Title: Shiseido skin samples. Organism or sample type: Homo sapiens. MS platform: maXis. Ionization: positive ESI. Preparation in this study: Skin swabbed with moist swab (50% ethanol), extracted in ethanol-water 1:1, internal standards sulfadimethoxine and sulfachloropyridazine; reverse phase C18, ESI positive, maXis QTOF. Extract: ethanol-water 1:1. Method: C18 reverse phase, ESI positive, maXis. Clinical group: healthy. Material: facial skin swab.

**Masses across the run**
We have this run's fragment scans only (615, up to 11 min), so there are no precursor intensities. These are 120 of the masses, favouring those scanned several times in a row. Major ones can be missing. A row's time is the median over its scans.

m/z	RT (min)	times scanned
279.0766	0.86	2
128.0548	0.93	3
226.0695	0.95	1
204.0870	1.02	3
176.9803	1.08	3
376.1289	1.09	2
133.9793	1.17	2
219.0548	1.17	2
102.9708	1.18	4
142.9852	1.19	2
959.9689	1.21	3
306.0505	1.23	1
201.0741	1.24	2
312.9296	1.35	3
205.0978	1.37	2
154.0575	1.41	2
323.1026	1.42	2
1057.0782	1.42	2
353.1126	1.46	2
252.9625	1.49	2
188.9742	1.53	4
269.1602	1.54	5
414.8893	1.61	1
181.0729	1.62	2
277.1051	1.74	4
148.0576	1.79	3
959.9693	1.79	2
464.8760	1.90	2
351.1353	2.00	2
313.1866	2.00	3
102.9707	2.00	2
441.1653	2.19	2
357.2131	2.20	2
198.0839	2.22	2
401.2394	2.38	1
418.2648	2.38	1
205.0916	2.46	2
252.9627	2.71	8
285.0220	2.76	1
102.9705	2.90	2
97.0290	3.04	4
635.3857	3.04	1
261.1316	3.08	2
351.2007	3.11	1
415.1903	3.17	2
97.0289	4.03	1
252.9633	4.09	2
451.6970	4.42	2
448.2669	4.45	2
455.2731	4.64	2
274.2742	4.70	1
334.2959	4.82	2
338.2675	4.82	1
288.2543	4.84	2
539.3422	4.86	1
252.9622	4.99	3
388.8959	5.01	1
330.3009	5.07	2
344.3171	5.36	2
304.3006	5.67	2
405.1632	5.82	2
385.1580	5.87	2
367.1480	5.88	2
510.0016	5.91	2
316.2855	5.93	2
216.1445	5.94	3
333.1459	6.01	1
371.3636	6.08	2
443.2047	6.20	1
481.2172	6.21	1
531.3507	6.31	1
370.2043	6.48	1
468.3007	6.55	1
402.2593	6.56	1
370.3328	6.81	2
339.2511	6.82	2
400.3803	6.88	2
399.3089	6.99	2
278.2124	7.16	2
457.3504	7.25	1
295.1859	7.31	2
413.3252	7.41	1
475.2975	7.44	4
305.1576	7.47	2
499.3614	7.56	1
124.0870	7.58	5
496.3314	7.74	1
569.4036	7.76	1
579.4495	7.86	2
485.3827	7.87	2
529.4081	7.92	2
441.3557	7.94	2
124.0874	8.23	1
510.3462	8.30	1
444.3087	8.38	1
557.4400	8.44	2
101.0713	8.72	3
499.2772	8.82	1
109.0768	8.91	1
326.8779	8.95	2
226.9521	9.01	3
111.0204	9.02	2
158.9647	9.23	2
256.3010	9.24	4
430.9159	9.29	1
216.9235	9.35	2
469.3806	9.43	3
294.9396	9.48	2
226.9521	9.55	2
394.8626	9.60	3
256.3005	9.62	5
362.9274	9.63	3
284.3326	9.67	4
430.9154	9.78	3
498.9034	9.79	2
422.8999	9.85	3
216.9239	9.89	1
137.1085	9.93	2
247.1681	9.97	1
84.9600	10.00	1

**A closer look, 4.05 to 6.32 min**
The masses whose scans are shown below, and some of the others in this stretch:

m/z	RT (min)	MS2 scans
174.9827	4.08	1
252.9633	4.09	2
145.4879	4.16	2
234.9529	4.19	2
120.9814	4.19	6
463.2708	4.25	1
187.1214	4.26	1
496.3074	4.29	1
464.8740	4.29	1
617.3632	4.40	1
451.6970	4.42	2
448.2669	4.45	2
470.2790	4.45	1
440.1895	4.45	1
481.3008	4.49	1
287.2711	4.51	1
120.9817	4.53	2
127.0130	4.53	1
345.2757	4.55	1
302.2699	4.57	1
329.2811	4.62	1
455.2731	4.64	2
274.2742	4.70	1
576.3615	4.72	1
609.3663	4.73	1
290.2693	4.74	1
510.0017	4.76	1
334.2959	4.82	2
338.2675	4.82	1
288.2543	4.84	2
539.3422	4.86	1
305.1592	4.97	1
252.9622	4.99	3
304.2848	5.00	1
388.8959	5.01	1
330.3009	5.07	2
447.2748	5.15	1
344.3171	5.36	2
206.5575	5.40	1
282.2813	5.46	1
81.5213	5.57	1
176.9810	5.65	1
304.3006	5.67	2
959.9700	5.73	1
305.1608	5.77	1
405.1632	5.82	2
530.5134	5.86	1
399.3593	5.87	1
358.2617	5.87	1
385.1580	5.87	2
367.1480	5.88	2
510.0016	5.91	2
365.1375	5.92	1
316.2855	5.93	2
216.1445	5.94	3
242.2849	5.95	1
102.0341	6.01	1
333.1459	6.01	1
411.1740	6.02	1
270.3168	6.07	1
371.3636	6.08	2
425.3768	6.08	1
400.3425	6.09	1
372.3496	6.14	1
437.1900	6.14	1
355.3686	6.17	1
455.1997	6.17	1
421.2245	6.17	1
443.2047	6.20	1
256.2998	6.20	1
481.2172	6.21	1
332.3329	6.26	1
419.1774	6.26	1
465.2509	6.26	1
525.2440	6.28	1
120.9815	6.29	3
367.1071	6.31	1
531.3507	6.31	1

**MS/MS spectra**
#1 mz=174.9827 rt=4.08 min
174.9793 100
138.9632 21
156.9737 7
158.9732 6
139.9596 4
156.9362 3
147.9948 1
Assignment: Likely inorganic or metal-containing ion. A better scan would help confirm this.

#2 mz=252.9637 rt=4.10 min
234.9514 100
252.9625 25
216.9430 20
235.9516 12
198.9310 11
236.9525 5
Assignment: Likely inorganic or metal-containing ion.

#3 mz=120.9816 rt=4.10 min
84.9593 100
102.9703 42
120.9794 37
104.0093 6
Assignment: Likely inorganic or metal-containing ion. A better scan would help confirm this.

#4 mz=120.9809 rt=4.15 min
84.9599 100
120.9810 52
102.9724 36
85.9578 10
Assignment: Likely inorganic or metal-containing ion. A better scan would help confirm this.

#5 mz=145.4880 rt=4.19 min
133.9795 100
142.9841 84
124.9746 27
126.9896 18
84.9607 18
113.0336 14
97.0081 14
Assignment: Likely inorganic or metal-containing ion.

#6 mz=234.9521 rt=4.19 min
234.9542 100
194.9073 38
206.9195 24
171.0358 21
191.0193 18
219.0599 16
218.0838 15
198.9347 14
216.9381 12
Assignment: Likely inorganic or metal-containing ion. A better scan would help confirm this.

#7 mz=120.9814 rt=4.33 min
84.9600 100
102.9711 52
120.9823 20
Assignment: Likely calcium adduct ion: CaCH5O4+. A better scan would help confirm this.

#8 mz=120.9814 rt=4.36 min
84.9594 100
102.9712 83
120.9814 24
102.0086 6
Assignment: Likely inorganic or metal-containing ion. A better scan would help confirm this.

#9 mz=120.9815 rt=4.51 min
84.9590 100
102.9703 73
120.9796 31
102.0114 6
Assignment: Likely inorganic or metal-containing ion. A better scan would help confirm this.

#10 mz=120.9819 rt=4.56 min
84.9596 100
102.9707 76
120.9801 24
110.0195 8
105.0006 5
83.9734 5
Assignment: Likely inorganic or metal-containing ion. A better scan would help confirm this.

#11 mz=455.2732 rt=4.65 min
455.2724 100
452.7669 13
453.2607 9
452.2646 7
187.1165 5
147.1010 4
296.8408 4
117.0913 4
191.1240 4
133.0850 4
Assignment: Unknown.

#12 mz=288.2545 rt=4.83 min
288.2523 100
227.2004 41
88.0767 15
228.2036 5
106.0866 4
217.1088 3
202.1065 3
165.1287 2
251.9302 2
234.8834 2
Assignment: Likely Lauryl diethanolamide, CCCCCCCCCCCC(=O)N(CCO)CCO or a close isomer (C16H33NO3, [M+H]+). Likely class: Fatty Acyls. A better scan would help confirm this.
Annotated peaks:
288.2523: C16H34NO3+ (precursor)
227.2004: C14H27O2+ loss of C2H7NO
106.0866: C4H12NO2+
88.0767: C4H10NO+
Structure candidates for C16H33NO3 [M+H]+, most likely first:
Lauryl diethanolamide, CCCCCCCCCCCC(=O)N(CCO)CCO: 0.35
none of these: 0.65

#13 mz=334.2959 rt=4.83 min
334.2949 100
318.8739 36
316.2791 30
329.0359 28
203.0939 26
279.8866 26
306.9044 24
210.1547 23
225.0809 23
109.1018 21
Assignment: Ion formula probably C18H40NO4+. A better scan would help confirm this. Much of the strong signal is not assigned to this ion.

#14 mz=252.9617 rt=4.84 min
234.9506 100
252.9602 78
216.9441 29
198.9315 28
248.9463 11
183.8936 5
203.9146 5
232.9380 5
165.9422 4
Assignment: Likely inorganic or metal-containing ion.

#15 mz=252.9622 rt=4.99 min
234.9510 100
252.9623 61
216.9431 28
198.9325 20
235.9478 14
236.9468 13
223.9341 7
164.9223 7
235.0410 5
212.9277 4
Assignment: Likely inorganic or metal-containing ion.

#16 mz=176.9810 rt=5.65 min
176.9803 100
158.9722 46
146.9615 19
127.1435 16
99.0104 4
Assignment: Ion formula probably C6H2NaO5+. This ion alone may not settle the call.

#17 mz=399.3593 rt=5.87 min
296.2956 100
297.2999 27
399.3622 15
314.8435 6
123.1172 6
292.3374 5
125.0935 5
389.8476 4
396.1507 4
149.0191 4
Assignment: Likely pendecamaine, CCCCCCCCCCCCCCCC(=O)NCCC[N+](C)(C)CC(=O)[O-] or a close isomer (C23H46N2O3, [M+H]+). A better scan would help confirm this.
Annotated peaks:
399.3622: C23H47N2O3+ (precursor)
296.2956: C19H38NO+
123.1172: C9H15+

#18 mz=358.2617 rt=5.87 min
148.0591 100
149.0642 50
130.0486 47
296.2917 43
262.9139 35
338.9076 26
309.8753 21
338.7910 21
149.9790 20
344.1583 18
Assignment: Composition C19H36NO5+; not identified further. A better scan would help confirm this. Much of the strong signal is not assigned to this ion.

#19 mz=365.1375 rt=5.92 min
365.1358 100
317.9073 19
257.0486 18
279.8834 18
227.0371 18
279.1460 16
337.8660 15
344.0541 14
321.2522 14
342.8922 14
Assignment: Ion formula probably C20H22NaO5+. This ion alone may not settle the call. Much of the strong signal is not assigned to this ion.

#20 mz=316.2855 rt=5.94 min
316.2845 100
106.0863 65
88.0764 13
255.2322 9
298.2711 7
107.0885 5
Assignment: Likely N,N-bis(2-hydroxyethyl)tetradecanamide, CCCCCCCCCCCCCC(=O)N(CCO)CCO or a close isomer (C18H37NO3, [M+H]+). Likely class: Fatty Acyls.
Annotated peaks:
316.2845: C18H38NO3+ (precursor)
298.2711: C18H36NO2+ loss of H2O
255.2322: C16H31O2+ loss of C2H7NO
106.0863: C4H12NO2+
88.0764: C4H10NO+

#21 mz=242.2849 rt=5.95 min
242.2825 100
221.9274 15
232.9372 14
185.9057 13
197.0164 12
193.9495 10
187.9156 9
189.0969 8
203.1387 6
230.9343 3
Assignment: Ion formula probably C16H36N+.

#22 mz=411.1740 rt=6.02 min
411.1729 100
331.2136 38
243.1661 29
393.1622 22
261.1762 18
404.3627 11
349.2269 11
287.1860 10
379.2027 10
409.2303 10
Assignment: Ranked ion formulas (unconfirmed): C23H27N2O3S+ 0.28. Precursor loses H2O to 393.1622.

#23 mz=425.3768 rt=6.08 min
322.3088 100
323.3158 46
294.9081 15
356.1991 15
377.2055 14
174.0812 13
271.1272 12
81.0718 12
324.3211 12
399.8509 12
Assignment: Ion formula probably C25H49N2O3+. A better scan would help confirm this.
Annotated peaks:
322.3088: C21H40NO+
81.0718: C6H9+
Structure candidates for C25H48N2O3 [M+H]+, most likely first:
CCCCCCCCC=CCCCCCCCC(=O)NCCC[N+](C)(C)CC(=O)[O-]: 0.35
none of these: 0.65

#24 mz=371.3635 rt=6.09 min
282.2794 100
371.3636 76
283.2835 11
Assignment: Ranked ion formulas (unconfirmed): C22H47N2O2+ 0.29.

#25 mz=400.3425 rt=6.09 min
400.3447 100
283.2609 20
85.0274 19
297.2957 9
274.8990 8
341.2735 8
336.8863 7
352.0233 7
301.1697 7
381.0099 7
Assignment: Ion formula probably C23H46NO4+.

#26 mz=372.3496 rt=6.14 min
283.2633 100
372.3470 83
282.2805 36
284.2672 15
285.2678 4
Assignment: [M]+ of C22H46NO3; a weak lead is 2-hexadecanoyloxyethyl-(2-hydroxyethyl)-dimethylazanium, CCCCCCCCCCCCCCCC(=O)OCC[N+](C)(C)CCO or something close to it. Likely class: Organonitrogen compounds.
Annotated peaks:
372.3470: C22H46NO3+ (precursor)
283.2633: C18H35O2+ loss of C4H11NO
282.2805: C18H36NO+ loss of C4H10O2

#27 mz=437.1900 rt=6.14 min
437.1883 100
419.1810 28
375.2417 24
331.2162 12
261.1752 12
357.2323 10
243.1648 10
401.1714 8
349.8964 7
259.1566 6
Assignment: Precursor loses H2O to 419.1810, 2 H2O to 401.1714, SO3 to 357.2323.

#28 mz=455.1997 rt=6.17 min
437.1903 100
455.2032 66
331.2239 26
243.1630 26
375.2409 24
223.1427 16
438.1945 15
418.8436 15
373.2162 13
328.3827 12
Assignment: Ranked ion formulas (unconfirmed): C25H31N2O4S+ 0.18. Precursor loses H2O to 437.1903.

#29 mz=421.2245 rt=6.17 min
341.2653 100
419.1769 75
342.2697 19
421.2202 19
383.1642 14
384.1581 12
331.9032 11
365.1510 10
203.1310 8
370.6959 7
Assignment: Composition C18H38NaO7S+; not identified further. A better scan would help confirm this.

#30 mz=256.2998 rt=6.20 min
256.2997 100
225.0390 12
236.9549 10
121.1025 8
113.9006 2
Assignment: Ion formula probably C17H38N+.

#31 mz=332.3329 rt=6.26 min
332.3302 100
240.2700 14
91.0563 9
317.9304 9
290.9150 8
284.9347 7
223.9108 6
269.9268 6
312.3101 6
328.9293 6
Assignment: Likely Benzyl-dimethyl-tetradecylammonium, CCCCCCCCCCCCCC[N+](C)(C)Cc1ccccc1 or a close isomer (C23H42N, [M]+).

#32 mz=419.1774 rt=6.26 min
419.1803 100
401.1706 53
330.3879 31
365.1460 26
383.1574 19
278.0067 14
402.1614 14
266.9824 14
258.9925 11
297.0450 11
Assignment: Precursor loses 2 H2O to 383.1574, 3 H2O to 365.1460.

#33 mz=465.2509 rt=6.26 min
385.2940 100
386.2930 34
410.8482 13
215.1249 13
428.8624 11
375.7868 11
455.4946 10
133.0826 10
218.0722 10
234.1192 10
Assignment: [M+Na]+ of C20H42O8S; a weak lead is CCCCCCCCCCCCOCCOCCOCCOCCOS(=O)(=O)O or something close to it. A better scan would help confirm this.
Annotated peaks:
385.2940: C20H42NaO5+ loss of SO3
215.1249: C9H20NaO4+

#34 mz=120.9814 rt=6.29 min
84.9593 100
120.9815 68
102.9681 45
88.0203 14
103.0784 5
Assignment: Likely inorganic or metal-containing ion. A better scan would help confirm this.

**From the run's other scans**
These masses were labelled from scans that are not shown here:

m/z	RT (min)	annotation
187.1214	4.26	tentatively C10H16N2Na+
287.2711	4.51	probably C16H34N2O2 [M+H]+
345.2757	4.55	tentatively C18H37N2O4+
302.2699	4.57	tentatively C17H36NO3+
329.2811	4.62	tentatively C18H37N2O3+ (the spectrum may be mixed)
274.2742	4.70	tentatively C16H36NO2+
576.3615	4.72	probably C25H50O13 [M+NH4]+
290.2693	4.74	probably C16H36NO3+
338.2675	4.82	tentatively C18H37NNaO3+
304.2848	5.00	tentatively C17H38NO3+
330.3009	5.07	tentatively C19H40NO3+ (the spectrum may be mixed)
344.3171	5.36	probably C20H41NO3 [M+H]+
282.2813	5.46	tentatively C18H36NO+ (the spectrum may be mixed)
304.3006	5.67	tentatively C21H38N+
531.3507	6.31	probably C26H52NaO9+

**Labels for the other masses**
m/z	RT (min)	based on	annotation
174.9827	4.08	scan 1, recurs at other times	probably an inorganic or metal-containing ion (perhaps background, or a peak's tail)
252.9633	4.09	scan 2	probably an inorganic or metal-containing ion
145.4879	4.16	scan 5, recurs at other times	probably an inorganic or metal-containing ion (perhaps background, or a peak's tail)
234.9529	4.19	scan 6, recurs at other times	probably an inorganic or metal-containing ion (perhaps background, or a peak's tail)
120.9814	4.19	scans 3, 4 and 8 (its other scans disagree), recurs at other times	probably an inorganic or metal-containing ion (perhaps background, or a peak's tail)
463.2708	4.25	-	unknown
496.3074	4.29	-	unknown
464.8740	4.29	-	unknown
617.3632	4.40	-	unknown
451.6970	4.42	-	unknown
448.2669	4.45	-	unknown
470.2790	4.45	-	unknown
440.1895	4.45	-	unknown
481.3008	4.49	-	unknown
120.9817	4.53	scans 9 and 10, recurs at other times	probably an inorganic or metal-containing ion (perhaps background, or a peak's tail)
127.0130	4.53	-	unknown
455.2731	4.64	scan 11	unknown
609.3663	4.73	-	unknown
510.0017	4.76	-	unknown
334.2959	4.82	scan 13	tentatively C18H40NO4+ (the spectrum may be mixed)
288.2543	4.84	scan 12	likely Lauryl diethanolamide or an isomer, C16H33NO3 [M+H]+, usually a lab contaminant
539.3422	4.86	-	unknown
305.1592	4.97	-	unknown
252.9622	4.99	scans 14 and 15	probably an inorganic or metal-containing ion
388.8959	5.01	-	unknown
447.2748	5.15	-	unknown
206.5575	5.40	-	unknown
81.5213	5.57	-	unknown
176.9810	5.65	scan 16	tentatively C6H2NaO5+
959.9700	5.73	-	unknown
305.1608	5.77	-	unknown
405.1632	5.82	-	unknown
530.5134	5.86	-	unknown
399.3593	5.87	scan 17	likely pendecamaine or an isomer, C23H46N2O3 [M+H]+, usually a lab contaminant
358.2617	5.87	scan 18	probably C19H36NO5+ (the spectrum may be mixed)
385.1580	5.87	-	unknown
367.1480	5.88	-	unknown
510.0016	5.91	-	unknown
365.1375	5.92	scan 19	tentatively C20H22NaO5+ (the spectrum may be mixed)
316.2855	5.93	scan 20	likely N,N-bis(2-hydroxyethyl)tetradecanamide or an isomer, C18H37NO3 [M+H]+, usually a lab contaminant
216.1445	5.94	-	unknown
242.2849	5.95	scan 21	tentatively C16H36N+
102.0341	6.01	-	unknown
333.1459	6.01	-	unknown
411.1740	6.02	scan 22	unknown
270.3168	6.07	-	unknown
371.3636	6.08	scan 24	unknown
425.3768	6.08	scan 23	tentatively C25H49N2O3+
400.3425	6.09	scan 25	tentatively C23H46NO4+
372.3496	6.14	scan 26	tentatively 2-hexadecanoyloxyethyl-(2-hydroxyethyl)-dimethylazanium or an isomer, C22H46NO3 [M]+
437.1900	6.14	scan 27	unknown
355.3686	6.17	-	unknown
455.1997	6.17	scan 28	unknown
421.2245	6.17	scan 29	probably C18H38NaO7S+
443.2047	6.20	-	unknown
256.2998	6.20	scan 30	tentatively C17H38N+
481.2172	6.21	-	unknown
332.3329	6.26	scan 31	likely Benzyl-dimethyl-tetradecylammonium or an isomer, C23H42N [M]+, usually a lab contaminant
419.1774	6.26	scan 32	unknown
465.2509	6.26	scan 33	tentatively CCCCCCCCCCCCOCCOCCOCCOCCOS(=O)(=O)O or an isomer, C20H42O8S [M+Na]+, usually a lab contaminant
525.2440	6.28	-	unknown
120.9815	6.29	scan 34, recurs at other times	probably an inorganic or metal-containing ion (perhaps background, or a peak's tail)
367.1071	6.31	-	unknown